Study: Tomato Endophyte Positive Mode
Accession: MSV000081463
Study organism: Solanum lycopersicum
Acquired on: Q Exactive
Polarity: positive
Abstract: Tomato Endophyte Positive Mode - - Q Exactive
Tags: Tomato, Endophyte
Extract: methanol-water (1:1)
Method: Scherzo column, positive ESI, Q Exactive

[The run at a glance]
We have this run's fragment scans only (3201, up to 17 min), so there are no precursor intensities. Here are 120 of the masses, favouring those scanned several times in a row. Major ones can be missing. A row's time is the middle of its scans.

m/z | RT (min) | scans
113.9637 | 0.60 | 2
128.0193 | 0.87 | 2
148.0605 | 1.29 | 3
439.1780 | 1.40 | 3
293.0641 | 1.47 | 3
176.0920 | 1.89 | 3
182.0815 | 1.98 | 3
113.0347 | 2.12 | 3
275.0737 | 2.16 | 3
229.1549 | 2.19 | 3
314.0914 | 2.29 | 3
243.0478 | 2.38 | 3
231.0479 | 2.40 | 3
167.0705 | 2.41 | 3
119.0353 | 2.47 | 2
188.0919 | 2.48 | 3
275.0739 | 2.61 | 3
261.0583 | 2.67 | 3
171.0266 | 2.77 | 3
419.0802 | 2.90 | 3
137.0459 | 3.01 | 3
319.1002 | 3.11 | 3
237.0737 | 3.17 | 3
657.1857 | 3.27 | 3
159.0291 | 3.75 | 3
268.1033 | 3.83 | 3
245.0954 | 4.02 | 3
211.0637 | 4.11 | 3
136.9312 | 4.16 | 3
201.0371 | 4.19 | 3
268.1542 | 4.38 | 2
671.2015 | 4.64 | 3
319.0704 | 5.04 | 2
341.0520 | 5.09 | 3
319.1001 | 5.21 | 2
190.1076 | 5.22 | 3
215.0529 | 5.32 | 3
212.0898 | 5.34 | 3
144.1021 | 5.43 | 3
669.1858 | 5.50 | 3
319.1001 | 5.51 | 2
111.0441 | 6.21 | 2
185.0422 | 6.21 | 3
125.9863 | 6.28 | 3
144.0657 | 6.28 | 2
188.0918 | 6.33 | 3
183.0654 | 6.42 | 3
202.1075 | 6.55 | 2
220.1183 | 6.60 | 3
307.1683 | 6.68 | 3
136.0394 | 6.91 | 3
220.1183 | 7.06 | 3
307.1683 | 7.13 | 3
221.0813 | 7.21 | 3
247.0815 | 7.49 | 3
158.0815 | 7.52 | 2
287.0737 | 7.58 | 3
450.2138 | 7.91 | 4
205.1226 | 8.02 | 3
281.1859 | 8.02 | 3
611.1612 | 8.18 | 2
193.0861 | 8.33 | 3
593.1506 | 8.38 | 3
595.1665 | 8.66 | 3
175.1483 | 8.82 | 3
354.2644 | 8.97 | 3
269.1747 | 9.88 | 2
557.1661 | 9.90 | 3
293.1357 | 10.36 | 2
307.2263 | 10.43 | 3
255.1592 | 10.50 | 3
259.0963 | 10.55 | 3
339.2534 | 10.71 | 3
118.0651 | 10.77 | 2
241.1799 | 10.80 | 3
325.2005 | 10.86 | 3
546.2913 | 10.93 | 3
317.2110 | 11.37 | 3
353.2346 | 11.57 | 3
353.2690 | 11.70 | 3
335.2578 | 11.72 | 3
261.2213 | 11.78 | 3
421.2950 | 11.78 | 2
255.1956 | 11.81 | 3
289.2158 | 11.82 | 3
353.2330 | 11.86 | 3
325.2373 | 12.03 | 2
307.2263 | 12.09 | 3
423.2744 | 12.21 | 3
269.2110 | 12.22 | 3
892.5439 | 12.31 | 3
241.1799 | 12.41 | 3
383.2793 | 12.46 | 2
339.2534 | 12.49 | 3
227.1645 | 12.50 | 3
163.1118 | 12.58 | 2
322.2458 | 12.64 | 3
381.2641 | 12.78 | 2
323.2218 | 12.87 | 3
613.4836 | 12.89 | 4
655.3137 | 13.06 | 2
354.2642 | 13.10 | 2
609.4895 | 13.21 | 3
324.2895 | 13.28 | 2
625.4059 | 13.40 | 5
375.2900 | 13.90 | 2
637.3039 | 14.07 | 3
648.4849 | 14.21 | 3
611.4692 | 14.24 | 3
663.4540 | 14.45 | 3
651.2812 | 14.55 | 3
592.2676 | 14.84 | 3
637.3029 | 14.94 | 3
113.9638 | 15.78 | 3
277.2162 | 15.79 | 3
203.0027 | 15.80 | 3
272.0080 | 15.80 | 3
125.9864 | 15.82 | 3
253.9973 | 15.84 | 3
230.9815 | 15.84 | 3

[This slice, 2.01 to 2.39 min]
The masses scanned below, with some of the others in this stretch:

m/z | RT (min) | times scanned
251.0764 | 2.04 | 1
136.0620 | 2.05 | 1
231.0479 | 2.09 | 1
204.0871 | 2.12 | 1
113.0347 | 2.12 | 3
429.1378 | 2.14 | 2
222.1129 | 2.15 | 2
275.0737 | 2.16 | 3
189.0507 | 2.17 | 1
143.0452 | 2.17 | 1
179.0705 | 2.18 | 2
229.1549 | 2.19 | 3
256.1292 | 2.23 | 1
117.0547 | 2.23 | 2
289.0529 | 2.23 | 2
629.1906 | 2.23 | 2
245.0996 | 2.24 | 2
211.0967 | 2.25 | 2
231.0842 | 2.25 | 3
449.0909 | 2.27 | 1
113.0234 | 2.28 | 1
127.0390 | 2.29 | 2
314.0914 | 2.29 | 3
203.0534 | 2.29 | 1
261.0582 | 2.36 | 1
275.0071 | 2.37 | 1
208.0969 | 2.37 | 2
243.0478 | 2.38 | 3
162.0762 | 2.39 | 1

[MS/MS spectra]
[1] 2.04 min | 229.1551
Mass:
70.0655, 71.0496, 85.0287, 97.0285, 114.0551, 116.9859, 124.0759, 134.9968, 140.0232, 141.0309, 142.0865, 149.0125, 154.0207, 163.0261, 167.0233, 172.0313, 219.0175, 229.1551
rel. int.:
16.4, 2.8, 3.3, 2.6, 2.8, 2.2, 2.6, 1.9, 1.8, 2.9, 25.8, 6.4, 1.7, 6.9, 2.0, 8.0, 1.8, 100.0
C11H21N2O3+; most likely C11H20N2O3 as [M+H]+. No structure assigned. Confidence 0.81. Class: Carboxylic acids and derivatives.
Peak assignments:
- 229.1551: C11H21N2O3+ precursor
- 142.0865: C7H12NO2+ (C4H9NO lost)
- 124.0759: C7H10NO+
- 114.0551: C5H8NO2+
- 97.0285: C5H5O2+
- 85.0287: C4H5O2+
- 71.0496: C4H7O+
- 70.0655: C4H8N+

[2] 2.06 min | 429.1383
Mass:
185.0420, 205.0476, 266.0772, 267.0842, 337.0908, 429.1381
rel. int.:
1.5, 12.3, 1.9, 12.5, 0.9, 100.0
Tentatively COc1cc(C(O)C(O)CO)cc(OC)c1OC1OC(CO)C(O)C(O)C1O or a related isomer (C17H26O11, [M+Na]+). Confidence 0.69. Class: Organooxygen compounds.
Peak assignments:
- 429.1381: C17H26NaO11+ precursor
- 267.0842: C11H16NaO6+
- 266.0772: C11H15NaO6+•
- 205.0476: C9H10NaO4+
- 185.0420: C6H10NaO5+

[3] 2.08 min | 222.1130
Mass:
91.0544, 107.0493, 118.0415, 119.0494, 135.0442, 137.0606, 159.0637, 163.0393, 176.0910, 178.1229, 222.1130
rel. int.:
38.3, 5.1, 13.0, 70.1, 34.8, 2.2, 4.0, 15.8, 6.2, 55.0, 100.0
Composition C12H16NO3+; not identified further. Confidence 1.00.
Peak assignments:
- 222.1130: C12H16NO3+ precursor
- 178.1229: C11H16NO+ (CO2 lost)
- 163.0393: C9H7O3+ (C3H9N lost)
- 135.0442: C8H7O2+ (C4H9NO lost)
- 119.0494: C8H7O+
- 118.0415: C8H6O+•
- 107.0493: C7H7O+
- 91.0544: C7H7+

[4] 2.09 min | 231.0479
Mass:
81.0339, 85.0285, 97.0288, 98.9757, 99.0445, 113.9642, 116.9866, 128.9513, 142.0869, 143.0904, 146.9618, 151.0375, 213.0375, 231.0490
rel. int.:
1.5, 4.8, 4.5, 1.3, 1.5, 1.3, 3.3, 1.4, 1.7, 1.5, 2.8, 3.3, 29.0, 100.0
C7H12NaO7+; most likely C7H12O7 as [M+Na]+. No structure assigned. Confidence 0.98.
Peak assignments:
- 231.0490: C7H12NaO7+ precursor
- 213.0375: C7H10NaO6+ (H2O lost)
- 151.0375: C6H8NaO3+ (CH4O4 lost)
- 99.0445: C5H7O2+
- 97.0288: C5H5O2+
- 85.0285: C4H5O2+
- 81.0339: C5H5O+

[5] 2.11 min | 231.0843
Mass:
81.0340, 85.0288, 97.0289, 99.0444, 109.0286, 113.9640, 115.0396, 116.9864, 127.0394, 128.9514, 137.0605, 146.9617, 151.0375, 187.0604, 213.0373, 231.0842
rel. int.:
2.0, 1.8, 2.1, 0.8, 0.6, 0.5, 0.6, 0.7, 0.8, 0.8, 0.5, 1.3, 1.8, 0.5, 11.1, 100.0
C8H16NaO6+; most likely C8H16O6 as [M+Na]+. No structure assigned.

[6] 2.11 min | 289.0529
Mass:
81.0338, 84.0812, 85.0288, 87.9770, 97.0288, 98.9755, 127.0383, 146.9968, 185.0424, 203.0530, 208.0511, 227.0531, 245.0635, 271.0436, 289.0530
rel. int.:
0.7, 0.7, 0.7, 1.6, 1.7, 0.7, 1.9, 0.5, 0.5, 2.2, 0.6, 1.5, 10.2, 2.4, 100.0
C9H14NaO9+; most likely C9H14O9 as [M+Na]+. No structure assigned. Confidence 0.95.
Peak assignments:
- 289.0530: C9H14NaO9+ precursor
- 271.0436: C9H12NaO8+ (H2O lost)
- 245.0635: C8H14NaO7+ (CO2 lost)
- 227.0531: C8H12NaO6+ (CH2O3 lost)
- 203.0530: C6H12NaO6+ (C3H2O3 lost)
- 185.0424: C6H10NaO5+
- 127.0383: C6H7O3+
- 97.0288: C5H5O2+
- 85.0288: C4H5O2+
- 81.0338: C5H5O+
Chance of each structure for C9H14O9 [M+Na]+:
- O=C(O)CC(=O)OCC1OC(O)C(O)C(O)C1O: 0.24
- O=CC(O)C(O)C(O)C(O)COC(=O)CC(=O)O: 0.05
- not listed: 0.71

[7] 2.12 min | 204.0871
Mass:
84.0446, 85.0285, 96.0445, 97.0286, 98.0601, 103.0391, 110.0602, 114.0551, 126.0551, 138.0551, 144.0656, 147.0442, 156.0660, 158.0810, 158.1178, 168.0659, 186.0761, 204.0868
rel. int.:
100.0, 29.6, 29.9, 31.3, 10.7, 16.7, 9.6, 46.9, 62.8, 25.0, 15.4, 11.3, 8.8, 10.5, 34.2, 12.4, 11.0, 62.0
Composition C8H14NO5+; not identified further. Confidence 1.00. Class: Organooxygen compounds.
Peak assignments:
- 204.0868: C8H14NO5+ precursor
- 186.0761: C8H12NO4+ (H2O lost)
- 168.0659: C8H10NO3+ (2 H2O lost)
- 158.0810: C7H12NO3+ (CH2O2 lost)
- 156.0660: C7H10NO3+ (CH4O2 lost)
- 144.0656: C6H10NO3+ (C2H4O2 lost)
- 138.0551: C7H8NO2+
- 126.0551: C6H8NO2+ (C2H6O3 lost)
- 114.0551: C5H8NO2+ (C3H6O3 lost)
- 110.0602: C6H8NO+ (C2H6O4 lost)
- 103.0391: C4H7O3+
- 98.0601: C5H8NO+
- 97.0286: C5H5O2+
- 96.0445: C5H6NO+
- 85.0285: C4H5O2+
- 84.0446: C4H6NO+

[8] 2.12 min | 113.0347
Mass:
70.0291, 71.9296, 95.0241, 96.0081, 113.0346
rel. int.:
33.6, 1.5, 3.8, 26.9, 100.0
Composition C4H5N2O2+; not identified further. Confidence 1.00. Class: Diazines.
Peak assignments:
- 113.0346: C4H5N2O2+ precursor
- 96.0081: C4H2NO2+ (NH3 lost)
- 95.0241: C4H3N2O+ (H2O lost)
- 70.0291: C3H4NO+ (HNCO lost)

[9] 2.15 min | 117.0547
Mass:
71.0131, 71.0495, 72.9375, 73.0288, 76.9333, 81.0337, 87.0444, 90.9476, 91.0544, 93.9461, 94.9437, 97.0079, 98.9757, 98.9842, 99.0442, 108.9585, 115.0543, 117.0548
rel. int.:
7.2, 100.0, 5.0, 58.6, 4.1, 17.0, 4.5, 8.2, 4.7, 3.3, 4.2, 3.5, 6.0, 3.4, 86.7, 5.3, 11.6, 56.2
C5H9O3+; most likely C5H8O3 as [M+H]+. No structure assigned. Confidence 0.73.
Peak assignments:
- 117.0548: C5H9O3+ precursor
- 99.0442: C5H7O2+ (H2O lost)
- 87.0444: C4H7O2+ (CH2O lost)
- 81.0337: C5H5O+ (2 H2O lost)
- 73.0288: C3H5O2+ (C2H4O lost)
- 71.0495: C4H7O+ (CH2O2 lost)
- 71.0131: C3H3O2+ (C2H6O lost)

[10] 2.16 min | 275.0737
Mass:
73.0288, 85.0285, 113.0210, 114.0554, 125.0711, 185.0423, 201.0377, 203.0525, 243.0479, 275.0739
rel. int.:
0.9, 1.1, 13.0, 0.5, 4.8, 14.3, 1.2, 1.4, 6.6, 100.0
C9H16NaO8+; most likely C9H16O8 as [M+Na]+. No structure assigned. Confidence 0.99.
Peak assignments:
- 275.0739: C9H16NaO8+ precursor
- 243.0479: C8H12NaO7+ (CH4O lost)
- 203.0525: C6H12NaO6+ (C3H4O2 lost)
- 201.0377: C6H10NaO6+ (C3H6O2 lost)
- 185.0423: C6H10NaO5+ (C3H6O3 lost)
- 113.0210: C3H6NaO3+
- 85.0285: C4H5O2+
- 73.0288: C3H5O2+

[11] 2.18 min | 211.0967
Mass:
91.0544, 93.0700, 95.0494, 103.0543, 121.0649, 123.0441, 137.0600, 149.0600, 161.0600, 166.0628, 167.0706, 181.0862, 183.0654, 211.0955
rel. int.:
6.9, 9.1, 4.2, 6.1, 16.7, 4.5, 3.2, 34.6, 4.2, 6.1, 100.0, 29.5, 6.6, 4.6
Composition C11H15O4+; not identified further. Confidence 1.00.
Peak assignments:
- 211.0955: C11H15O4+ precursor
- 183.0654: C9H11O4+ (C2H4 lost)
- 181.0862: C10H13O3+ (CH2O lost)
- 167.0706: C9H11O3+ (C2H4O lost)
- 161.0600: C10H9O2+
- 149.0600: C9H9O2+ (C2H6O2 lost)
- 123.0441: C7H7O2+ (C4H8O2 lost)
- 121.0649: C8H9O+ (C3H6O3 lost)
- 103.0543: C8H7+
- 95.0494: C6H7O+
- 93.0700: C7H9+
- 91.0544: C7H7+

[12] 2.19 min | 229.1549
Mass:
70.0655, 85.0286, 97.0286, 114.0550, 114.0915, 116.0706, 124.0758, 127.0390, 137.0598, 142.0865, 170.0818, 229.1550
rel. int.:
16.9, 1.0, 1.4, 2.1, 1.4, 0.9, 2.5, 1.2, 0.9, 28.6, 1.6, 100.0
Composition C11H21N2O3+; not identified further. Confidence 0.96.
Peak assignments:
- 229.1550: C11H21N2O3+ precursor
- 170.0818: C8H12NO3+ (C3H9N lost)
- 142.0865: C7H12NO2+ (C4H9NO lost)
- 127.0390: C6H7O3+
- 124.0758: C7H10NO+
- 114.0915: C6H12NO+
- 114.0550: C5H8NO2+
- 97.0286: C5H5O2+
- 70.0655: C4H8N+
Chance of each structure:
- Tmap, CC(C(=O)N1CCCC1C(=O)[O-])[N+](C)(C)C as [M]+: 0.27
- C[N+](C)(C)CCC(=O)N1CCCC1C(=O)O as [M]+ (in silico): 0.05
- not listed: 0.68

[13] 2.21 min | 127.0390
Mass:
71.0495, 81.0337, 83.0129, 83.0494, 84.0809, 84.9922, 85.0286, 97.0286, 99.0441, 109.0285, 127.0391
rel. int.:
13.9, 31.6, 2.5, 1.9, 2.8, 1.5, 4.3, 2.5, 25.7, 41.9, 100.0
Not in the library, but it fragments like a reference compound (Cc1cc(O)c(C)o1) offset by +13.9793 = +O -H2. 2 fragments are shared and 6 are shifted. So [M+H]+ of C6H6O3. Likely change: CH2 oxidized to a carbonyl. The formula is firmer than the structure.
Peak assignments:
- 127.0391: C6H7O3+ precursor
- 109.0285: C6H5O2+ (H2O lost)
- 99.0441: C5H7O2+ (CO lost)
- 85.0286: C4H5O2+ (C2H2O lost)
- 84.9922: C3HO3+ (C3H6 lost)
- 83.0129: C4H3O2+ (C2H4O lost)
- 81.0337: C5H5O+ (CH2O2 lost)
- 71.0495: C4H7O+ (C2O2 lost)

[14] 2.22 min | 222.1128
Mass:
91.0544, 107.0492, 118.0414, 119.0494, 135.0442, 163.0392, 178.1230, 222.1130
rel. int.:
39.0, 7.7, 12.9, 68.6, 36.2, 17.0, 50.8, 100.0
Composition C12H16NO3+; not identified further. Confidence 1.00.
Peak assignments:
- 222.1130: C12H16NO3+ precursor
- 178.1230: C11H16NO+ (CO2 lost)
- 163.0392: C9H7O3+ (C3H9N lost)
- 135.0442: C8H7O2+ (C4H9NO lost)
- 119.0494: C8H7O+
- 118.0414: C8H6O+•
- 107.0492: C7H7O+
- 91.0544: C7H7+

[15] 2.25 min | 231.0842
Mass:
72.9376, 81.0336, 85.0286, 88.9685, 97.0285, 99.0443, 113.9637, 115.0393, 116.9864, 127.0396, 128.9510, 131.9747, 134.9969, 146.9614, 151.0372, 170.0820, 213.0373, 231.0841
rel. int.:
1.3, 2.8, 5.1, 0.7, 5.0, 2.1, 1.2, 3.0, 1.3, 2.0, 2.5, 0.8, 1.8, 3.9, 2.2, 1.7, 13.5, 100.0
C8H16NaO6+; most likely C8H16O6 as [M+Na]+. No structure assigned.

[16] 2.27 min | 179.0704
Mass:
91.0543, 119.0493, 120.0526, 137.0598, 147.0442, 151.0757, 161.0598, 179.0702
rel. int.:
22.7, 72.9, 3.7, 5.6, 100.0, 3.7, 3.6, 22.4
Composition C10H11O3+; not identified further. Confidence 1.00.
Peak assignments:
- 179.0702: C10H11O3+ precursor
- 147.0442: C9H7O2+ (CH4O lost)
- 137.0598: C8H9O2+ (C2H2O lost)
- 119.0493: C8H7O+ (C2H4O2 lost)
- 91.0543: C7H7+ (C3H4O3 lost)

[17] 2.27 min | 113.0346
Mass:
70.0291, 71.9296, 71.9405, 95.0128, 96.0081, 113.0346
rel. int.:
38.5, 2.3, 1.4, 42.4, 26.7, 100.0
Composition C4H5N2O2+; not identified further. Confidence 1.00.
Peak assignments:
- 113.0346: C4H5N2O2+ precursor
- 96.0081: C4H2NO2+ (NH3 lost)
- 70.0291: C3H4NO+ (HNCO lost)

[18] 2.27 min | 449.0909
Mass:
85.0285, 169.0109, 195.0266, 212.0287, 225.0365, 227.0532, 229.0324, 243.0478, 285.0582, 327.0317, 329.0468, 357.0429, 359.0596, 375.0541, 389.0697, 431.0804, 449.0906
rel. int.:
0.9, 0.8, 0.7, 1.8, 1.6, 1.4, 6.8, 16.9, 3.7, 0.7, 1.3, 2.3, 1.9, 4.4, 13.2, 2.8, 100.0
Best ion formula, uncertain: C15H22NaO14+. Confidence 0.70.
Peak assignments:
- 449.0906: C15H22NaO14+ precursor
- 431.0804: C15H20NaO13+ (H2O lost)
- 389.0697: C13H18NaO12+ (C2H4O2 lost)
- 375.0541: C12H16NaO12+ (C3H6O2 lost)
- 359.0596: C12H16NaO11+ (C3H6O3 lost)
- 357.0429: C12H14NaO11+ (C3H8O3 lost)
- 329.0468: C11H14NaO10+
- 327.0317: C11H12NaO10+
- 285.0582: C10H14NaO8+
- 243.0478: C8H12NaO7+
- 229.0324: C7H10NaO7+
- 227.0532: C8H12NaO6+
- 225.0365: C8H10NaO6+
- 195.0266: C7H8NaO5+
- 169.0109: C5H6NaO5+
- 85.0285: C4H5O2+

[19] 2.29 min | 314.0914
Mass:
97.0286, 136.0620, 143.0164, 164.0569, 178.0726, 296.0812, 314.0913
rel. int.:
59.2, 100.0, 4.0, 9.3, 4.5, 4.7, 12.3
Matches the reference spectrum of 5'-Deoxy-5'-(methylsulfinyl)adenosine. Formula C11H15N5O4S, ion [M+H]+, structure CS(=O)CC1OC(n2cnc3c(N)ncnc32)C(O)C1O.
Peak assignments:
- 314.0913: C11H16N5O4S+ precursor
- 178.0726: C7H8N5O+
- 164.0569: C6H6N5O+
- 143.0164: C6H7O2S+
- 136.0620: C5H6N5+ protonated adenine
- 97.0286: C5H5O2+

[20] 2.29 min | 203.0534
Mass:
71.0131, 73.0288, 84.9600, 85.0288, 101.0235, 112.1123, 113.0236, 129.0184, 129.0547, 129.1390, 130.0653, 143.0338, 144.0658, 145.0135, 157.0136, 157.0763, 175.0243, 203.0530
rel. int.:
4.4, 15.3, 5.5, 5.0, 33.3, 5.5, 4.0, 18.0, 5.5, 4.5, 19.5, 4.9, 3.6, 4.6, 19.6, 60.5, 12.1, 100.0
Best ion formula, uncertain: C6H12NaO6+. This scan alone may not settle the call.

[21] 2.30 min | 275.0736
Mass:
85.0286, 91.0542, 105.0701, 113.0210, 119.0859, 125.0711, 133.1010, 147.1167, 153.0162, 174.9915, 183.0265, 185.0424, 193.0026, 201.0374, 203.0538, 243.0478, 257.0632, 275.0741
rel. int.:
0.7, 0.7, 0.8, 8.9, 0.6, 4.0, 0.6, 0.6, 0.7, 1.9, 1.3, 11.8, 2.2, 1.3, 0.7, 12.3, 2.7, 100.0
C9H16NaO8+; most likely C9H16O8 as [M+Na]+. No structure assigned. Confidence 0.95.
Peak assignments:
- 275.0741: C9H16NaO8+ precursor
- 257.0632: C9H14NaO7+ (H2O lost)
- 243.0478: C8H12NaO7+ (CH4O lost)
- 203.0538: C6H12NaO6+ (C3H4O2 lost)
- 201.0374: C6H10NaO6+ (C3H6O2 lost)
- 185.0424: C6H10NaO5+ (C3H6O3 lost)
- 183.0265: C6H8NaO5+ (C3H8O3 lost)
- 153.0162: C5H6NaO4+
- 113.0210: C3H6NaO3+
- 105.0701: C8H9+
- 91.0542: C7H7+
- 85.0286: C4H5O2+

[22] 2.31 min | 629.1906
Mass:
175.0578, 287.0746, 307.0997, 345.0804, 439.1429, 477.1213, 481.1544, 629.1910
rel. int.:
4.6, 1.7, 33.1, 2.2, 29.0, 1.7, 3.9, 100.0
C22H38NaO19+; most likely C22H38O19 as [M+Na]+. No structure assigned. Confidence 0.99. Class: Organooxygen compounds.
Peak assignments:
- 629.1910: C22H38NaO19+ precursor
- 477.1213: C17H26NaO14+
- 439.1429: C15H28NaO13+
- 345.0804: C12H18NaO10+
- 307.0997: C10H20NaO9+
- 287.0746: C10H16NaO8+
- 175.0578: C5H12NaO5+
Chance of each structure for C22H38O19 [M+Na]+:
- COC1C(C(=O)O)OC(OC2C(OC3COC(OC(CO)C(O)C(O)CO)C(O)C3O)OCC(O)C2O)C(O)C1O: 0.45
- not listed: 0.55

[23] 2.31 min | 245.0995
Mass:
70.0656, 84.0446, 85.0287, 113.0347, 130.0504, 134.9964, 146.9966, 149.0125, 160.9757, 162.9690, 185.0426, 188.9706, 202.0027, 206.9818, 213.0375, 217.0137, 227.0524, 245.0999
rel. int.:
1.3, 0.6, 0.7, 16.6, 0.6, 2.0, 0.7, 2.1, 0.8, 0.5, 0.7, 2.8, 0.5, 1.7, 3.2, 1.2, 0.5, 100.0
By mass alone: 113.0347 C4H5N2O2+, 70.0656 C4H8N+.

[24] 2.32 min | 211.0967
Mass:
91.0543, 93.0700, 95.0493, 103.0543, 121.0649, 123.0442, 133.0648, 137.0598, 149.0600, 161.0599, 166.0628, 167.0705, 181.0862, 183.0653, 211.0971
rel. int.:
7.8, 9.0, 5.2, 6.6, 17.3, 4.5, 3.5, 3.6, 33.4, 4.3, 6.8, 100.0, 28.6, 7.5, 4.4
Composition C11H15O4+; not identified further. This scan alone may not settle the call. Confidence 0.98.
Peak assignments:
- 211.0971: C11H15O4+ precursor
- 183.0653: C9H11O4+ (C2H4 lost)
- 181.0862: C10H13O3+ (CH2O lost)
- 167.0705: C9H11O3+ (C2H4O lost)
- 161.0599: C10H9O2+
- 149.0600: C9H9O2+ (C2H6O2 lost)
- 123.0442: C7H7O2+ (C4H8O2 lost)
- 121.0649: C8H9O+ (C3H6O3 lost)
- 103.0543: C8H7+
- 95.0493: C6H7O+
- 93.0700: C7H9+
- 91.0543: C7H7+

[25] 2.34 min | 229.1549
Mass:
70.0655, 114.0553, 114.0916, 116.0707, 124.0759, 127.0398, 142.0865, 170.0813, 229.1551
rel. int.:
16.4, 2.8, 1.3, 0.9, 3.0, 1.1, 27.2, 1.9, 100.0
[M]+ of C11H21N2O3; best candidate, uncertain: Tmap, CC(C(=O)N1CCCC1C(=O)[O-])[N+](C)(C)C. Confidence 0.68.
Peak assignments:
- 229.1551: C11H21N2O3+ precursor
- 170.0813: C8H12NO3+ (C3H9N lost)
- 142.0865: C7H12NO2+ (C4H9NO lost)
- 127.0398: C6H7O3+
- 124.0759: C7H10NO+
- 114.0916: C6H12NO+
- 114.0553: C5H8NO2+
- 70.0655: C4H8N+
Chance of each structure for C11H20N2O3 [M]+:
- Tmap, CC(C(=O)N1CCCC1C(=O)[O-])[N+](C)(C)C: 0.68
- not listed: 0.32

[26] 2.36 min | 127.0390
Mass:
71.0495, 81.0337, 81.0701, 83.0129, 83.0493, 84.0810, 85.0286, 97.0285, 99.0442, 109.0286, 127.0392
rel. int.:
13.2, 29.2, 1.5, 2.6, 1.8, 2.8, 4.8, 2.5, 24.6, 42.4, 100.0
Composition C6H7O3+; not identified further. Confidence 1.00.
Peak assignments:
- 127.0392: C6H7O3+ precursor
- 109.0286: C6H5O2+ (H2O lost)
- 99.0442: C5H7O2+ (CO lost)
- 97.0285: C5H5O2+ (CH2O lost)
- 85.0286: C4H5O2+ (C2H2O lost)
- 83.0493: C5H7O+ (CO2 lost)
- 83.0129: C4H3O2+ (C2H4O lost)
- 81.0337: C5H5O+ (CH2O2 lost)
- 71.0495: C4H7O+ (C2O2 lost)

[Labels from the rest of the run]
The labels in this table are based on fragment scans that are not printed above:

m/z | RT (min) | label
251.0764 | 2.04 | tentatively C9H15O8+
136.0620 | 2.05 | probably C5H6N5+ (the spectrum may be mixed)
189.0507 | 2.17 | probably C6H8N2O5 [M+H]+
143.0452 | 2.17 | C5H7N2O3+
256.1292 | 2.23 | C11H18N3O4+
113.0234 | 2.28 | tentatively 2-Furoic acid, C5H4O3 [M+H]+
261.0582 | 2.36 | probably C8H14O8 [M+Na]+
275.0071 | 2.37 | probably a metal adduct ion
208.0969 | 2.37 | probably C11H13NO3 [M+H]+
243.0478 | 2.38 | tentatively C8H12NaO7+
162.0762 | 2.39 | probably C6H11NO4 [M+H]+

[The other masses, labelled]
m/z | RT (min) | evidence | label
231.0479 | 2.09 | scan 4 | probably C7H12O7 [M+Na]+
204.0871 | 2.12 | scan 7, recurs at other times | C8H14NO5+ (perhaps background, or a peak's tail)
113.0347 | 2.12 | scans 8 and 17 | C4H5N2O2+
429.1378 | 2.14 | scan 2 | tentatively COc1cc(C(O)C(O)CO)cc(OC)c1OC1OC(CO)C(O)C(O)C1O or an isomer, C17H26O11 [M+Na]+
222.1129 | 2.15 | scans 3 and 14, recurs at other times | C12H16NO3+ (perhaps background, or a peak's tail)
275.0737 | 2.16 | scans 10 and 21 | probably C9H16O8 [M+Na]+
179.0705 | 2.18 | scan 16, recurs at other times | C10H11O3+ (perhaps background, or a peak's tail)
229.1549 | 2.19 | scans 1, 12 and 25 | tentatively Tmap, C11H21N2O3 [M]+
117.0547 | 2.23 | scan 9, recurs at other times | probably C5H8O3 [M+H]+ (perhaps background, or a peak's tail)
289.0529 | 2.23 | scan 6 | probably C9H14O9 [M+Na]+
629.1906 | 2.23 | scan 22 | probably C22H38O19 [M+Na]+
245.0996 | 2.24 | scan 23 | unlabelled
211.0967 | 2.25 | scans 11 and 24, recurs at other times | C11H15O4+ (perhaps background, or a peak's tail)
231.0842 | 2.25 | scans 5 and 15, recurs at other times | probably C8H16O6 [M+Na]+ (perhaps background, or a peak's tail)
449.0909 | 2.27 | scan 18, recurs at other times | tentatively C15H22NaO14+ (perhaps background, or a peak's tail)
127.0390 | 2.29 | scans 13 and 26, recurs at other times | probably C6H6O3 [M+H]+ (perhaps background, or a peak's tail)
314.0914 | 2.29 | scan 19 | putatively 5'-Deoxy-5'-(methylsulfinyl)adenosine, C11H15N5O4S [M+H]+
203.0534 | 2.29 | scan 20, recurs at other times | tentatively C6H12NaO6+ (perhaps background, or a peak's tail)